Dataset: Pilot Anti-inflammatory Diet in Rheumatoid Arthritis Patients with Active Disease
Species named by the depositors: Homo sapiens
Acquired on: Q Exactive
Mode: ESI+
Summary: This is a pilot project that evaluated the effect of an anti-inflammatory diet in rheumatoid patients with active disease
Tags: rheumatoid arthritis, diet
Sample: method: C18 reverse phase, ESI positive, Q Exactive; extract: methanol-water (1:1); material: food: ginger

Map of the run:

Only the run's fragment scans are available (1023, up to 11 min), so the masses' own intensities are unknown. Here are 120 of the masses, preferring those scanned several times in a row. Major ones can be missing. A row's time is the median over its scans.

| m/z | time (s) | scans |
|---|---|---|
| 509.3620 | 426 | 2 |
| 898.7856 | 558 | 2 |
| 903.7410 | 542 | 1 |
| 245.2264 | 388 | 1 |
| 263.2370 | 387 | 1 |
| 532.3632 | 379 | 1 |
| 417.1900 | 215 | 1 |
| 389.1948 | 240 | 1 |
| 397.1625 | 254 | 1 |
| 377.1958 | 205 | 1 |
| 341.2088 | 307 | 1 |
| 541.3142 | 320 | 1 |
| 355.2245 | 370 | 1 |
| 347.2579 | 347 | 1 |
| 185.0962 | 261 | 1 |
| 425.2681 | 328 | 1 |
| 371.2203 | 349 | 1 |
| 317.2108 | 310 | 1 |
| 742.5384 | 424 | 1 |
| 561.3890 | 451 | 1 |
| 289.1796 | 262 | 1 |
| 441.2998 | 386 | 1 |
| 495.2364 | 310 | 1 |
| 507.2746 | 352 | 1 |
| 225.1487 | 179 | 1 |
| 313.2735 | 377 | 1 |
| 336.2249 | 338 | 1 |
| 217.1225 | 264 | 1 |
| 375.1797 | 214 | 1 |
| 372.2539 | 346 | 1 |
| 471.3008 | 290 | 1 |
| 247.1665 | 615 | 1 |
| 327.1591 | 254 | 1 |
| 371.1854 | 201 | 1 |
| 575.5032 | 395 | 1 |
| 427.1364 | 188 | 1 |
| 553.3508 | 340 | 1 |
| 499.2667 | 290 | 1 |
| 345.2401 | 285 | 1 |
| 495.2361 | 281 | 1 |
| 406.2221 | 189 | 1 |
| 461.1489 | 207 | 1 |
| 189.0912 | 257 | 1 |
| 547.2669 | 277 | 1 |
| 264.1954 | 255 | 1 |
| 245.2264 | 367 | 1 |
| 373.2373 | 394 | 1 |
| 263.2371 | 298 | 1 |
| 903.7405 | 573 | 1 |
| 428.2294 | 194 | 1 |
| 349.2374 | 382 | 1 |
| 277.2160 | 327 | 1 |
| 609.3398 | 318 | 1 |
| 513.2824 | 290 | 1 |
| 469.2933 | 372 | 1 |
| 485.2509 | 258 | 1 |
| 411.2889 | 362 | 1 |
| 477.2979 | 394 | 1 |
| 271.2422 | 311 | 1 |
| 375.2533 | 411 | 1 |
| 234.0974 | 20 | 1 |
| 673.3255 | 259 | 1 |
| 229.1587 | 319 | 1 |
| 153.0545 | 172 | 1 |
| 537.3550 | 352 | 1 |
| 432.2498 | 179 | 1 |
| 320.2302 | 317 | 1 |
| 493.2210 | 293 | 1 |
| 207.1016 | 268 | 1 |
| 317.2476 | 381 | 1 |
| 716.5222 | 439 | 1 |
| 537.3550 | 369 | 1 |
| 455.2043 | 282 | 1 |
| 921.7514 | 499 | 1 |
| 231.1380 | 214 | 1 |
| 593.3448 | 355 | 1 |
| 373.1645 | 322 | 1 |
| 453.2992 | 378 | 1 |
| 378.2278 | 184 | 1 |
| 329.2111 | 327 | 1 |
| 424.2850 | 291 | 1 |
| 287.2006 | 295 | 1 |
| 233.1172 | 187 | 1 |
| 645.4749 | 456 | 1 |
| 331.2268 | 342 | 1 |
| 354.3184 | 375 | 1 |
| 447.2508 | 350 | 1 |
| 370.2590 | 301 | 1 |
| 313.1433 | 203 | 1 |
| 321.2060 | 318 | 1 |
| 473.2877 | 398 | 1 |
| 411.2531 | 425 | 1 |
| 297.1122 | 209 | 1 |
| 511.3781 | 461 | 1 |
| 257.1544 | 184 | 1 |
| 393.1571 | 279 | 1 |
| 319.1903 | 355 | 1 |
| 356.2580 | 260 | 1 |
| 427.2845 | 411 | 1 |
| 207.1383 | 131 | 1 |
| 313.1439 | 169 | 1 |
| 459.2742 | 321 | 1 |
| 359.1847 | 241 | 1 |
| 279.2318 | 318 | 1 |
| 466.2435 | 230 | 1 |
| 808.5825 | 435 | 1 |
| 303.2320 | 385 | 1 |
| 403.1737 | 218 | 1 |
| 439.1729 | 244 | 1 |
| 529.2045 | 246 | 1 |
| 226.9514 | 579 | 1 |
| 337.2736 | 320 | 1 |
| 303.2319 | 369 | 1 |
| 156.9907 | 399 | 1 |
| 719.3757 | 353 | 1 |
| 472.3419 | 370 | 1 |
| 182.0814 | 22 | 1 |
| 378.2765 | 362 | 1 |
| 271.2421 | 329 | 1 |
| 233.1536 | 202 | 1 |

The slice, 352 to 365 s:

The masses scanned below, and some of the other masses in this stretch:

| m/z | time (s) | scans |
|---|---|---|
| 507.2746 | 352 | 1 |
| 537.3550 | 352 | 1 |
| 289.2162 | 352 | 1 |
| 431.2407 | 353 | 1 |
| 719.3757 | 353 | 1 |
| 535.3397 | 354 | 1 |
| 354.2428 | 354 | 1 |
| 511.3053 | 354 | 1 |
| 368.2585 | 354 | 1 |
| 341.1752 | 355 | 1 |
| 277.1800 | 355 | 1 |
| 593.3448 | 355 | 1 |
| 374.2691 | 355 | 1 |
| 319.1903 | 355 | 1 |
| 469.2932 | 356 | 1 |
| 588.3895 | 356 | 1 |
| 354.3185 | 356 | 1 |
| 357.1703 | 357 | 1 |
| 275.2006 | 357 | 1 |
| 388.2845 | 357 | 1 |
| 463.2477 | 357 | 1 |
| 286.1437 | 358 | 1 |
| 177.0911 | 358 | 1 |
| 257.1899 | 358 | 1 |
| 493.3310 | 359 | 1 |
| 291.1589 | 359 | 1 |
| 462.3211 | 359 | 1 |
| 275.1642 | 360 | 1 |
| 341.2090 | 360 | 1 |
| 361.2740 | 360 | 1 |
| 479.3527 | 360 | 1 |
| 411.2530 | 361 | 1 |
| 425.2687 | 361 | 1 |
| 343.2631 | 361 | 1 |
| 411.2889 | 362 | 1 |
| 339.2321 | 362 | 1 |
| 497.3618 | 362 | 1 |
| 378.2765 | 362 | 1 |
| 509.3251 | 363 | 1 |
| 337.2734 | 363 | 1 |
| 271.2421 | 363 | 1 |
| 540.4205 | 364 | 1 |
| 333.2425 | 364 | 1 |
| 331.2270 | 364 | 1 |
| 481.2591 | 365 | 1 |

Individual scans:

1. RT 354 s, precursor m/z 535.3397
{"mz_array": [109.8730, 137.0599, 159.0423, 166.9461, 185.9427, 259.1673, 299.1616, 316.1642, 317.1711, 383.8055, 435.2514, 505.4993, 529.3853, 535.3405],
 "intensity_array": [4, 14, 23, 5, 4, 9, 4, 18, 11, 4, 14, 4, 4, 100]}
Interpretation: Formula candidates: C32H48NaO5+ 0.08. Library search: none.

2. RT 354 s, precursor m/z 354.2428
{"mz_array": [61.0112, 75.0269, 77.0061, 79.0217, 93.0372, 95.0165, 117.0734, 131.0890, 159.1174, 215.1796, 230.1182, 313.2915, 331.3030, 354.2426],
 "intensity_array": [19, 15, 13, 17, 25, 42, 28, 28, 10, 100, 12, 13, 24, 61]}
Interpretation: Tentative composition C23H32NO2+. Much of the strong signal is not assigned to this ion.

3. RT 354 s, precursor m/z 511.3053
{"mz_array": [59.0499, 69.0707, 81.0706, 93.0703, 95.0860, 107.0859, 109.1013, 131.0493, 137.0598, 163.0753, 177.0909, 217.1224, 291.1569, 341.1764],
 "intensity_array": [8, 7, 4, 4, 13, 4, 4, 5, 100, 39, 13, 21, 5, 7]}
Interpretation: Ion formula C31H43O6+; adduct and structure open.
Peaks:
- 59.0499 C3H7O+
- 69.0707 C5H9+
- 81.0706 C6H9+
- 95.0860 C7H11+
- 107.0859 C8H11+
- 131.0493 C9H7O+
- 163.0753 C10H11O2+
- 177.0909 C11H13O2+
- 217.1224 C14H17O2+
- 341.1764 C21H25O4+

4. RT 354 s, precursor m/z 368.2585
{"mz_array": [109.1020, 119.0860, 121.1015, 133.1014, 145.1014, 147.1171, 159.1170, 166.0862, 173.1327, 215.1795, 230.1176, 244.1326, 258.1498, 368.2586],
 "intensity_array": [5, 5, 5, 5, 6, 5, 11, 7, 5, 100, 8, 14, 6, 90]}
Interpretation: Ion formula C24H34NO2+; adduct and structure open.
Peaks:
- 109.1020 C8H13+
- 119.0860 C9H11+
- 121.1015 C9H13+
- 133.1014 C10H13+
- 145.1014 C11H13+
- 147.1171 C11H15+
- 159.1170 C12H15+
- 166.0862 C9H12NO2+
- 173.1327 C13H17+
- 215.1795 C16H23+
- 230.1176 C14H16NO2+
- 258.1498 C16H20NO2+
- 368.2586 C24H34NO2+ precursor

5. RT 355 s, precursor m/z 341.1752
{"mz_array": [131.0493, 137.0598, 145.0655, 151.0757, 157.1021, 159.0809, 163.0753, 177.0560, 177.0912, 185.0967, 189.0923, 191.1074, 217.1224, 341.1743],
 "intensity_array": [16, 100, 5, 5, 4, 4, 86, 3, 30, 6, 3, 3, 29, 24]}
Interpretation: Ion formula C21H25O4+; adduct and structure open.
Peaks:
- 131.0493 C9H7O+
- 145.0655 C10H9O+
- 151.0757 C9H11O2+
- 159.0809 C11H11O+
- 163.0753 C10H11O2+
- 177.0912 C11H13O2+
- 185.0967 C13H13O+
- 217.1224 C14H17O2+
- 341.1743 C21H25O4+ precursor
Structure candidates, most likely first:
- COc1cc(CCC=CC(O)CCc2ccc(O)c(OC)c2)ccc1O as [M+H-H2O]+: 13%
- Octahydrocurcumin, COc1cc(CCC(O)CC(O)CCc2ccc(O)c(OC)c2)ccc1O as [M+H-2H2O]+: 8%
- COc1cc(C=CCCCC=Cc2ccc(O)c(OC)c2)ccc1O as [M+H]+: 3%
- other: 76%

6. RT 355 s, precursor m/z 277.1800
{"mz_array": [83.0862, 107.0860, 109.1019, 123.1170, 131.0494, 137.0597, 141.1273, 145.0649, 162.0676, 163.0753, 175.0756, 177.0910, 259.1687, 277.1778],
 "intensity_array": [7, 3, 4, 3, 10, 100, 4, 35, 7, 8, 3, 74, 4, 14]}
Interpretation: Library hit: 6-Gingerol; C17H26O4; [M+H-H2O]+; CCCCCC(O)CC(=O)CCc1ccc(O)c(OC)c1. No standard was run, so an isomer is possible.
Peaks:
- 83.0862 C6H11+
- 123.1170 C9H15+
- 131.0494 C9H7O+
- 141.1273 C9H17O+
- 145.0649 C10H9O+
- 163.0753 C10H11O2+
- 175.0756 C11H11O2+
- 177.0910 C11H13O2+
- 277.1778 C17H25O3+ precursor

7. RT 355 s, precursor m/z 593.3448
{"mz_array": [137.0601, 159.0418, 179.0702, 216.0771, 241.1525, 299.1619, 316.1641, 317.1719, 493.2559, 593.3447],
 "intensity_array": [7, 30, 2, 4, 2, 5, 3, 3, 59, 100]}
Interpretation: Tentative composition C34H50NaO7+. Another ion of the same compound would help confirm this.
Peaks:
- 159.0418 C8H8NaO2+
- 299.1619 C17H24NaO3+
- 317.1719 C17H26NaO4+
- 493.2559 C28H38NaO6+
- 593.3447 C34H50NaO7+ precursor

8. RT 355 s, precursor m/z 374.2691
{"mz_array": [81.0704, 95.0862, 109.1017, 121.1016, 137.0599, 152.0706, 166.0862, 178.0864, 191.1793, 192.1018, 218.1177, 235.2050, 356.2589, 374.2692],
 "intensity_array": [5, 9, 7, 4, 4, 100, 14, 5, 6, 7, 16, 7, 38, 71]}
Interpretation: Ion C23H36NO3+, likely [M+H]+ of C23H35NO3; structure open.
Peaks:
- 81.0704 C6H9+
- 95.0862 C7H11+
- 109.1017 C8H13+
- 121.1016 C9H13+
- 152.0706 C8H10NO2+
- 166.0862 C9H12NO2+
- 178.0864 C10H12NO2+
- 191.1793 C14H23+
- 192.1018 C11H14NO2+
- 218.1177 C13H16NO2+
- 356.2589 C23H34NO2+ loss of H2O
- 374.2692 C23H36NO3+ precursor

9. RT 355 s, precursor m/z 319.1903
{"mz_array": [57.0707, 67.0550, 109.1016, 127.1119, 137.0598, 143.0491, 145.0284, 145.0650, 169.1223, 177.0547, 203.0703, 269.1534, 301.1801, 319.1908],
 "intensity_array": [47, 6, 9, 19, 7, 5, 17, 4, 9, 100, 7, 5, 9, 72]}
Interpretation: Ion C19H27O4+, likely [M+H]+ of C19H26O4; structure open.
Peaks:
- 57.0707 C4H9+
- 67.0550 C5H7+
- 109.1016 C8H13+
- 127.1119 C8H15O+
- 143.0491 C10H7O+
- 145.0284 C9H5O2+
- 169.1223 C10H17O2+
- 177.0547 C10H9O3+
- 203.0703 C12H11O3+
- 269.1534 C18H21O2+
- 301.1801 C19H25O3+ loss of H2O
- 319.1908 C19H27O4+ precursor
Structure candidates for C19H26O4 [M+H]+, most likely first:
- CCCCCCCC(O)=CC(=O)C=Cc1ccc(O)c(OC)c1: 44%
- other: 56%

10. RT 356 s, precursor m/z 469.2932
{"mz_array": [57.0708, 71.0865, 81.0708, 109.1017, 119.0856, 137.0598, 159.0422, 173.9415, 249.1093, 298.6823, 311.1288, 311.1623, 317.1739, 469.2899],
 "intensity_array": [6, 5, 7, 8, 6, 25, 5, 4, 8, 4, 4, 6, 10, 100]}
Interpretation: Fragments with one fitting formula: 119.0856 C9H11+, 109.1017 C8H13+. No confident formula. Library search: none.

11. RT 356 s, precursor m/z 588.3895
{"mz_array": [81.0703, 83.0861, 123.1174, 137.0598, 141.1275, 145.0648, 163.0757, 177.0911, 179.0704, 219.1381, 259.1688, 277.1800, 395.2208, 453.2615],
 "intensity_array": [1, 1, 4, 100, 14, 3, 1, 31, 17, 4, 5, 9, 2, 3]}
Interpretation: Tentative composition C34H54NO7+.
Peaks:
- 123.1174 C9H15+
- 141.1275 C9H17O+
- 177.0911 C11H13O2+
- 179.0704 C10H11O3+
- 259.1688 C17H23O2+
- 277.1800 C17H25O3+

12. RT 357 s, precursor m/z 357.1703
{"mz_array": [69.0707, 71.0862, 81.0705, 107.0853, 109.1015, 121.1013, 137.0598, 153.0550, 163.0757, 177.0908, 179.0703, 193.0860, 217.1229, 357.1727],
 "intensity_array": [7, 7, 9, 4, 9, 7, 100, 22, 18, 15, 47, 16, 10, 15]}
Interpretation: Ion formula C21H25O5+; adduct and structure open.
Peaks:
- 69.0707 C5H9+
- 71.0862 C5H11+
- 81.0705 C6H9+
- 107.0853 C8H11+
- 109.1015 C8H13+
- 121.1013 C9H13+
- 153.0550 C8H9O3+
- 163.0757 C10H11O2+
- 177.0908 C11H13O2+
- 179.0703 C10H11O3+
- 193.0860 C11H13O3+
- 217.1229 C14H17O2+
- 357.1727 C21H25O5+ precursor

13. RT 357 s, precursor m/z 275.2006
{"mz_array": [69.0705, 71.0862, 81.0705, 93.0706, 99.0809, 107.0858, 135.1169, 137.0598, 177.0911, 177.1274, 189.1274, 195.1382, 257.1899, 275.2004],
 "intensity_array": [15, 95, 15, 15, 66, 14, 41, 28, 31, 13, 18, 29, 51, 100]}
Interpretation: Ion formula C18H27O2+; adduct and structure open.
Peaks:
- 69.0705 C5H9+
- 71.0862 C5H11+
- 81.0705 C6H9+
- 93.0706 C7H9+
- 99.0809 C6H11O+
- 107.0858 C8H11+
- 135.1169 C10H15+
- 177.0911 C11H13O2+ loss of C7H14
- 177.1274 C12H17O+ loss of C6H10O
- 189.1274 C13H17O+ loss of C5H10O
- 195.1382 C12H19O2+ loss of C6H8
- 257.1899 C18H25O+ loss of H2O
- 275.2004 C18H27O2+ precursor

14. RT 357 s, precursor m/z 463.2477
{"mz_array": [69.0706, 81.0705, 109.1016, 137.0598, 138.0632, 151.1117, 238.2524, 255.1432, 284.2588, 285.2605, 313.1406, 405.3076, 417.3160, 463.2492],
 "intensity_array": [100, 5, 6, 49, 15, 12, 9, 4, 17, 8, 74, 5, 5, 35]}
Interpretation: Fragments with one fitting formula: 151.1117 C10H15O+, 109.1016 C8H13+, 81.0705 C6H9+, 69.0706 C5H9+. Formula candidates: C21H39N2O7S+ 0.42. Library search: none.

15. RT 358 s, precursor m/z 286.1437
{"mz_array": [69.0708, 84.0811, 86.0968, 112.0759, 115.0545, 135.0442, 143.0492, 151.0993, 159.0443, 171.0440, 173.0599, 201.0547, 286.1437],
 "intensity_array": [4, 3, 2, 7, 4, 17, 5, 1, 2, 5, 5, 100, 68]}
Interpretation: Level 2: Piperine | C17H19NO3 | [M+H]+ | C(=O)(C=CC=Cc1ccc2c(c1)OCO2)N1CCCCC1. Compound class: Alkaloids and derivatives.
Peaks:
- 69.0708 C5H9+
- 84.0811 C5H10N+ tetrahydropyridinium (piperidine type)
- 86.0968 C5H12N+ from *N1CCCCC1
- 112.0759 C6H10NO+ from *C(=O)N1CCCCC1
- 115.0545 C9H7+
- 135.0442 C8H7O2+
- 143.0492 C10H7O+
- 159.0443 C10H7O2+
- 171.0440 C11H7O2+
- 173.0599 C11H9O2+ from *C=CC=Cc1ccc2c(c1)OCO2
- 201.0547 C12H9O3+ from *C(=O)C=CC=Cc1ccc2c(c1)OCO2
- 286.1437 C17H20NO3+ precursor

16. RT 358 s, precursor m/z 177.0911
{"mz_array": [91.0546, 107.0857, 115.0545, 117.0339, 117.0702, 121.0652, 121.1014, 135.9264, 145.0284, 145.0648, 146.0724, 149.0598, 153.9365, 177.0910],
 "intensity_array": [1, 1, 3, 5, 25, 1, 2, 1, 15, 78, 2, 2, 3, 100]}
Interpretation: Ion formula C11H13O2+; adduct and structure open.
Peaks:
- 117.0339 C8H5O+ loss of C3H8O
- 117.0702 C9H9+ loss of C2H4O2
- 145.0648 C10H9O+ loss of CH4O
- 177.0910 C11H13O2+ precursor

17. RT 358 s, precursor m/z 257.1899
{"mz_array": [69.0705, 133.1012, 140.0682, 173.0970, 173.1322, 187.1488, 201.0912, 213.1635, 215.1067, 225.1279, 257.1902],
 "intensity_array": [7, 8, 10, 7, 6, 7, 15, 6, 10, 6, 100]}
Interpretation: Tentative composition C18H25O+. Another ion of the same compound would help confirm this.

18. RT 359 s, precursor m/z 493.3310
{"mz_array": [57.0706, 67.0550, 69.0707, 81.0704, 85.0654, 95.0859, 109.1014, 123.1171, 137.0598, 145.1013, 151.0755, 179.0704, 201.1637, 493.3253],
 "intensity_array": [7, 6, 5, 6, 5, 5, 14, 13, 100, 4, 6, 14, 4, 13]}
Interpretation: Tentative composition C32H45O4+.
Peaks:
- 57.0706 C4H9+
- 67.0550 C5H7+
- 69.0707 C5H9+
- 81.0704 C6H9+
- 85.0654 C5H9O+
- 95.0859 C7H11+
- 109.1014 C8H13+
- 123.1171 C9H15+
- 151.0755 C9H11O2+
- 179.0704 C10H11O3+
- 201.1637 C15H21+

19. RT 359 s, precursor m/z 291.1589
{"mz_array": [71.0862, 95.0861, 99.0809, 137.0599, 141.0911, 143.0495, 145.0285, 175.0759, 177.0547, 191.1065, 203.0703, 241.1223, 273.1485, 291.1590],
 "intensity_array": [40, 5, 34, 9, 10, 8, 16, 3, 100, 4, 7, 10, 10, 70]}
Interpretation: Ion formula C17H23O4+; adduct and structure open.
Peaks:
- 71.0862 C5H11+
- 95.0861 C7H11+
- 99.0809 C6H11O+
- 141.0911 C8H13O2+
- 143.0495 C10H7O+
- 145.0285 C9H5O2+
- 177.0547 C10H9O3+
- 191.1065 C12H15O2+
- 203.0703 C12H11O3+ loss of C5H12O
- 241.1223 C16H17O2+
- 273.1485 C17H21O3+ loss of H2O
- 291.1590 C17H23O4+ precursor

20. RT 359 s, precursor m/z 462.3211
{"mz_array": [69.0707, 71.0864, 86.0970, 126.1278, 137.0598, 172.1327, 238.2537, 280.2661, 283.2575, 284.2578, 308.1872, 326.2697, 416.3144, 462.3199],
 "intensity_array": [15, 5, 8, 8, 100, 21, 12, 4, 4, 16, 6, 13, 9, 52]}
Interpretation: Ion C27H44NO5+, likely [M+H]+ of C27H43NO5; structure open.
Peaks:
- 69.0707 C5H9+
- 71.0864 C5H11+
- 86.0970 C5H12N+
- 126.1278 C8H16N+
- 172.1327 C9H18NO2+
- 238.2537 C16H32N+
- 308.1872 C17H26NO4+
- 326.2697 C19H36NO3+
- 462.3199 C27H44NO5+ precursor

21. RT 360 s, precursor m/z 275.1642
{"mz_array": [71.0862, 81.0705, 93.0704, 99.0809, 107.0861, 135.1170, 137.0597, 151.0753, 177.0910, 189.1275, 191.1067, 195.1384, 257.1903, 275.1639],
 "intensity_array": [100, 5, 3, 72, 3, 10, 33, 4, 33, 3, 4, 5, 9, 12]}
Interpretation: Ion formula C17H23O3+; adduct and structure open.
Peaks:
- 71.0862 C5H11+
- 81.0705 C6H9+
- 99.0809 C6H11O+
- 135.1170 C10H15+
- 177.0910 C11H13O2+ loss of C6H10O
- 191.1067 C12H15O2+ loss of C5H8O
- 195.1384 C12H19O2+ loss of C5H4O
- 275.1639 C17H23O3+ precursor

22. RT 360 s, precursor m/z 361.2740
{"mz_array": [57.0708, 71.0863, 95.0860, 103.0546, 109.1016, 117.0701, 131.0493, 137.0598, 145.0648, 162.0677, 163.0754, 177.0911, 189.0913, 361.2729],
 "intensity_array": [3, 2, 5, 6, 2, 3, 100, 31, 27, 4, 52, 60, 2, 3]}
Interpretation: Ion formula C23H37O3+; adduct and structure open. Class: Phenols.
Peaks:
- 95.0860 C7H11+
- 103.0546 C8H7+
- 131.0493 C9H7O+
- 145.0648 C10H9O+
- 163.0754 C10H11O2+
- 177.0911 C11H13O2+
- 361.2729 C23H37O3+ precursor

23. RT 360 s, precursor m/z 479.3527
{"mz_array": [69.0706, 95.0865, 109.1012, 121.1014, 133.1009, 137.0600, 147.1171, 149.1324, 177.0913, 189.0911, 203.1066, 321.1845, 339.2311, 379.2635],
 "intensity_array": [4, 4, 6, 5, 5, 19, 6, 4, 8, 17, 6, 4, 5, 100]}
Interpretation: Tentative composition C32H47O3+.
Peaks:
- 69.0706 C5H9+
- 95.0865 C7H11+
- 109.1012 C8H13+
- 121.1014 C9H13+
- 133.1009 C10H13+
- 147.1171 C11H15+
- 177.0913 C11H13O2+
- 189.0911 C12H13O2+
- 203.1066 C13H15O2+
- 321.1845 C22H25O2+
- 379.2635 C26H35O2+

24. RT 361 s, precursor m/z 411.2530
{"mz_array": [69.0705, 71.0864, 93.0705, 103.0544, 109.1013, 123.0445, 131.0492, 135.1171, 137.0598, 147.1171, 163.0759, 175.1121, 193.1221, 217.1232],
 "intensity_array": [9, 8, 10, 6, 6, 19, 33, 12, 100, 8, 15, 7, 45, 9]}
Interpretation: Tentative composition C26H35O4+.
Peaks:
- 69.0705 C5H9+
- 71.0864 C5H11+
- 93.0705 C7H9+
- 103.0544 C8H7+
- 109.1013 C8H13+
- 123.0445 C7H7O2+
- 131.0492 C9H7O+
- 135.1171 C10H15+
- 147.1171 C11H15+
- 163.0759 C10H11O2+
- 175.1121 C12H15O+
- 193.1221 C12H17O2+
- 217.1232 C14H17O2+

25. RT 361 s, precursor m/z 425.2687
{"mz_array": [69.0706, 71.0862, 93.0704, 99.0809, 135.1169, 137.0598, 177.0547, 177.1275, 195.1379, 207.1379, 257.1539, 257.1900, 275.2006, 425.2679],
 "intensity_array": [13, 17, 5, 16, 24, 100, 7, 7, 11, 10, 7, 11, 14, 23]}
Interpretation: Ion C27H37O4+, likely [M+H]+ of C27H36O4; structure open.
Peaks:
- 69.0706 C5H9+
- 71.0862 C5H11+
- 93.0704 C7H9+
- 99.0809 C6H11O+
- 135.1169 C10H15+
- 177.0547 C10H9O3+
- 177.1275 C12H17O+
- 195.1379 C12H19O2+
- 207.1379 C13H19O2+
- 257.1539 C17H21O2+
- 257.1900 C18H25O+
- 275.2006 C18H27O2+
- 425.2679 C27H37O4+ precursor

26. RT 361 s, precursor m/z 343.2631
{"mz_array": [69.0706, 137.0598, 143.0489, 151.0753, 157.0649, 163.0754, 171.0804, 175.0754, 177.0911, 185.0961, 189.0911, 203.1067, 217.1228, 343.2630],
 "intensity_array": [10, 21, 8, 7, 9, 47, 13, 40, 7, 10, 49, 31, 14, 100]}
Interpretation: Ion formula C23H35O2+; adduct and structure open.
Peaks:
- 69.0706 C5H9+
- 143.0489 C10H7O+
- 151.0753 C9H11O2+
- 157.0649 C11H9O+
- 163.0754 C10H11O2+
- 171.0804 C12H11O+
- 175.0754 C11H11O2+
- 177.0911 C11H13O2+
- 185.0961 C13H13O+
- 189.0911 C12H13O2+
- 203.1067 C13H15O2+
- 217.1228 C14H17O2+
- 343.2630 C23H35O2+ precursor

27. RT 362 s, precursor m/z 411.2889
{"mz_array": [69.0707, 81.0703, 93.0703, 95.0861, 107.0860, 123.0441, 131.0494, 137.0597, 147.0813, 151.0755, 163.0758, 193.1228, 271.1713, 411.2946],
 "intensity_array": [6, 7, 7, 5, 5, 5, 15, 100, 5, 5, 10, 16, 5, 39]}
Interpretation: Tentative composition C27H39O3+.
Peaks:
- 69.0707 C5H9+
- 81.0703 C6H9+
- 93.0703 C7H9+
- 95.0861 C7H11+
- 107.0860 C8H11+
- 123.0441 C7H7O2+
- 131.0494 C9H7O+
- 147.0813 C10H11O+
- 151.0755 C9H11O2+
- 163.0758 C10H11O2+
- 193.1228 C12H17O2+
- 411.2946 C27H39O3+ precursor

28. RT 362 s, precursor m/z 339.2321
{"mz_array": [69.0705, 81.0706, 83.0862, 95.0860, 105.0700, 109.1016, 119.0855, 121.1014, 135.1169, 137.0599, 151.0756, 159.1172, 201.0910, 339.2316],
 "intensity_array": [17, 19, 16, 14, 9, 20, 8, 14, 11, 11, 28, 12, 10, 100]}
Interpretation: Tentative composition C23H31O2+.
Peaks:
- 69.0705 C5H9+
- 81.0706 C6H9+
- 83.0862 C6H11+
- 95.0860 C7H11+
- 105.0700 C8H9+
- 109.1016 C8H13+
- 119.0855 C9H11+
- 121.1014 C9H13+
- 135.1169 C10H15+
- 151.0756 C9H11O2+
- 159.1172 C12H15+
- 201.0910 C13H13O2+
- 339.2316 C23H31O2+ precursor

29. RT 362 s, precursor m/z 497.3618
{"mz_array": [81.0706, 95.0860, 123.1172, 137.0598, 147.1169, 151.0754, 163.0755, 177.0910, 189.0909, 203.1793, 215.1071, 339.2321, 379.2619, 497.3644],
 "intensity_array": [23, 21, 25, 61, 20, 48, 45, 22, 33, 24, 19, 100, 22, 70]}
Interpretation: Tentative composition C32H49O4+. Class: Prenol lipids.
Peaks:
- 81.0706 C6H9+
- 95.0860 C7H11+
- 123.1172 C9H15+
- 147.1169 C11H15+
- 151.0754 C9H11O2+
- 163.0755 C10H11O2+
- 177.0910 C11H13O2+
- 189.0909 C12H13O2+
- 203.1793 C15H23+
- 215.1071 C14H15O2+
- 339.2321 C23H31O2+
- 497.3644 C32H49O4+ precursor

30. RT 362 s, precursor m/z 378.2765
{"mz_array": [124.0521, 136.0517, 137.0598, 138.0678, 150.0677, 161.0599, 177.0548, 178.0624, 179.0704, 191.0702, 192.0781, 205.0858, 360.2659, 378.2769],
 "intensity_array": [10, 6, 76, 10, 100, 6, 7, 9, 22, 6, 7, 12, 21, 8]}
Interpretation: Neutral losses: H2O to 360.2659. Formula candidates: C21H36N3O3+ 0.56; C19H41NO4P+ 0.10. Top candidate: [M+H]+ of C21H35N3O3. Under C21H36N3O3+: assigned ions: 360.2659 C21H34N3O2+, 205.0858 C12H13O3+, 191.0702 C11H11O3+, 179.0704 C10H11O3+, 177.0548 C10H9O3+, 161.0599 C10H9O2+, 136.0517 C6H6N3O+. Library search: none.

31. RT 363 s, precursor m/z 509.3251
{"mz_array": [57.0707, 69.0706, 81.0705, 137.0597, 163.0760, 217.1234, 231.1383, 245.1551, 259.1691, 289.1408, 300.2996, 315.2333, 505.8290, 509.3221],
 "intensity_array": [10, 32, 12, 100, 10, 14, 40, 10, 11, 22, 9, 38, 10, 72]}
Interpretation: Fragments with one fitting formula: 81.0705 C6H9+, 69.0706 C5H9+. No confident formula. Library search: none.

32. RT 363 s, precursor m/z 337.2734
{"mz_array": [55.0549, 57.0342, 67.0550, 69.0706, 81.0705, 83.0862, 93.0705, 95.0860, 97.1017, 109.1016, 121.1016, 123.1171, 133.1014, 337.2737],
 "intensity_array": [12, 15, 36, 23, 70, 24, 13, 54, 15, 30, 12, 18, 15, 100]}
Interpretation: Ion formula C21H37O3+; adduct and structure open.
Peaks:
- 55.0549 C4H7+
- 57.0342 C3H5O+
- 67.0550 C5H7+
- 69.0706 C5H9+
- 81.0705 C6H9+
- 83.0862 C6H11+
- 93.0705 C7H9+
- 95.0860 C7H11+
- 97.1017 C7H13+
- 109.1016 C8H13+
- 121.1016 C9H13+
- 123.1171 C9H15+
- 133.1014 C10H13+
- 337.2737 C21H37O3+ precursor

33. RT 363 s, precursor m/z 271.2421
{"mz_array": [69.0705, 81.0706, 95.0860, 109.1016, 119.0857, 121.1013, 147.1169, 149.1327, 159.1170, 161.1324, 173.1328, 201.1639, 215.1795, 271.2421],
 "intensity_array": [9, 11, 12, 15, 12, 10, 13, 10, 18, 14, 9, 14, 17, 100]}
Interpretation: Ion formula C20H31+; adduct and structure open.
Peaks:
- 69.0705 C5H9+
- 81.0706 C6H9+
- 95.0860 C7H11+
- 109.1016 C8H13+
- 119.0857 C9H11+
- 121.1013 C9H13+
- 147.1169 C11H15+
- 149.1327 C11H17+
- 159.1170 C12H15+
- 161.1324 C12H17+
- 173.1328 C13H17+ loss of C7H14
- 201.1639 C15H21+ loss of C5H10
- 215.1795 C16H23+ loss of C4H8
- 271.2421 C20H31+ precursor

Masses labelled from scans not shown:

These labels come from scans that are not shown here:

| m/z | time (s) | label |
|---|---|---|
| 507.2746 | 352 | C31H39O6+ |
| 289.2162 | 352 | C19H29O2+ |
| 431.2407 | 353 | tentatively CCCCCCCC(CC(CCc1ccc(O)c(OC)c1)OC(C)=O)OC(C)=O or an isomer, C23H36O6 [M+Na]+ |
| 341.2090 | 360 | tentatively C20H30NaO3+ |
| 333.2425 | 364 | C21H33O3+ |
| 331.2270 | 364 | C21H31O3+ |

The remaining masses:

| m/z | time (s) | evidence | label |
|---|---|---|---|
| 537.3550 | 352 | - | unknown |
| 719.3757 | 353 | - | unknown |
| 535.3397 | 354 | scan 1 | unknown |
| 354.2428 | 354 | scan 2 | tentatively C23H32NO2+ (the spectrum may be mixed) |
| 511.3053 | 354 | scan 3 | C31H43O6+ |
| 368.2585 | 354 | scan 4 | C24H34NO2+ |
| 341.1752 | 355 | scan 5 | C21H25O4+ |
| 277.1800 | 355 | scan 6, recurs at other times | putatively 6-Gingerol, C17H26O4 [M+H-H2O]+ (perhaps background, or a peak's tail) |
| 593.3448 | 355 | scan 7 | tentatively C34H50NaO7+ |
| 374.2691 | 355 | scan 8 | probably C23H35NO3 [M+H]+ |
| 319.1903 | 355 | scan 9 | probably C19H26O4 [M+H]+ |
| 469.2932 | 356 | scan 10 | unknown |
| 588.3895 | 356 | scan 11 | tentatively C34H54NO7+ |
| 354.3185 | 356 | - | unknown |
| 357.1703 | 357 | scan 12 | C21H25O5+ |
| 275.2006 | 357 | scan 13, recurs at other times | C18H27O2+ (perhaps background, or a peak's tail) |
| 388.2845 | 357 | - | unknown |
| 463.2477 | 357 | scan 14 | unknown |
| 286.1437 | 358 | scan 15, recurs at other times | putatively Piperine, C17H19NO3 [M+H]+ (perhaps background, or a peak's tail) |
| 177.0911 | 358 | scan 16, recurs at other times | C11H13O2+ (perhaps background, or a peak's tail) |
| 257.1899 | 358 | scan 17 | tentatively C18H25O+ |
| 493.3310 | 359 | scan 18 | tentatively C32H45O4+ |
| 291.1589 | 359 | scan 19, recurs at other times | C17H23O4+ (perhaps background, or a peak's tail) |
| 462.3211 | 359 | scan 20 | probably C27H43NO5 [M+H]+ |
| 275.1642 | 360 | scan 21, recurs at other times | C17H23O3+ (perhaps background, or a peak's tail) |
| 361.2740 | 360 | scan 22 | C23H37O3+ |
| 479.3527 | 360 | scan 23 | tentatively C32H47O3+ |
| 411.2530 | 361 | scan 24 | tentatively C26H35O4+ |
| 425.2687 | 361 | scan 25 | probably C27H36O4 [M+H]+ |
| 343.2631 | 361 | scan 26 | C23H35O2+ |
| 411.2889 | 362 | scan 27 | tentatively C27H39O3+ |
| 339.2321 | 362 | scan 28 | tentatively C23H31O2+ |
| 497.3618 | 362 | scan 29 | tentatively C32H49O4+ |
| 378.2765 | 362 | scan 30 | unknown |
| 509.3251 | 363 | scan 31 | unknown |
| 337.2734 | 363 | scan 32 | C21H37O3+ |
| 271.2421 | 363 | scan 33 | C20H31+ |
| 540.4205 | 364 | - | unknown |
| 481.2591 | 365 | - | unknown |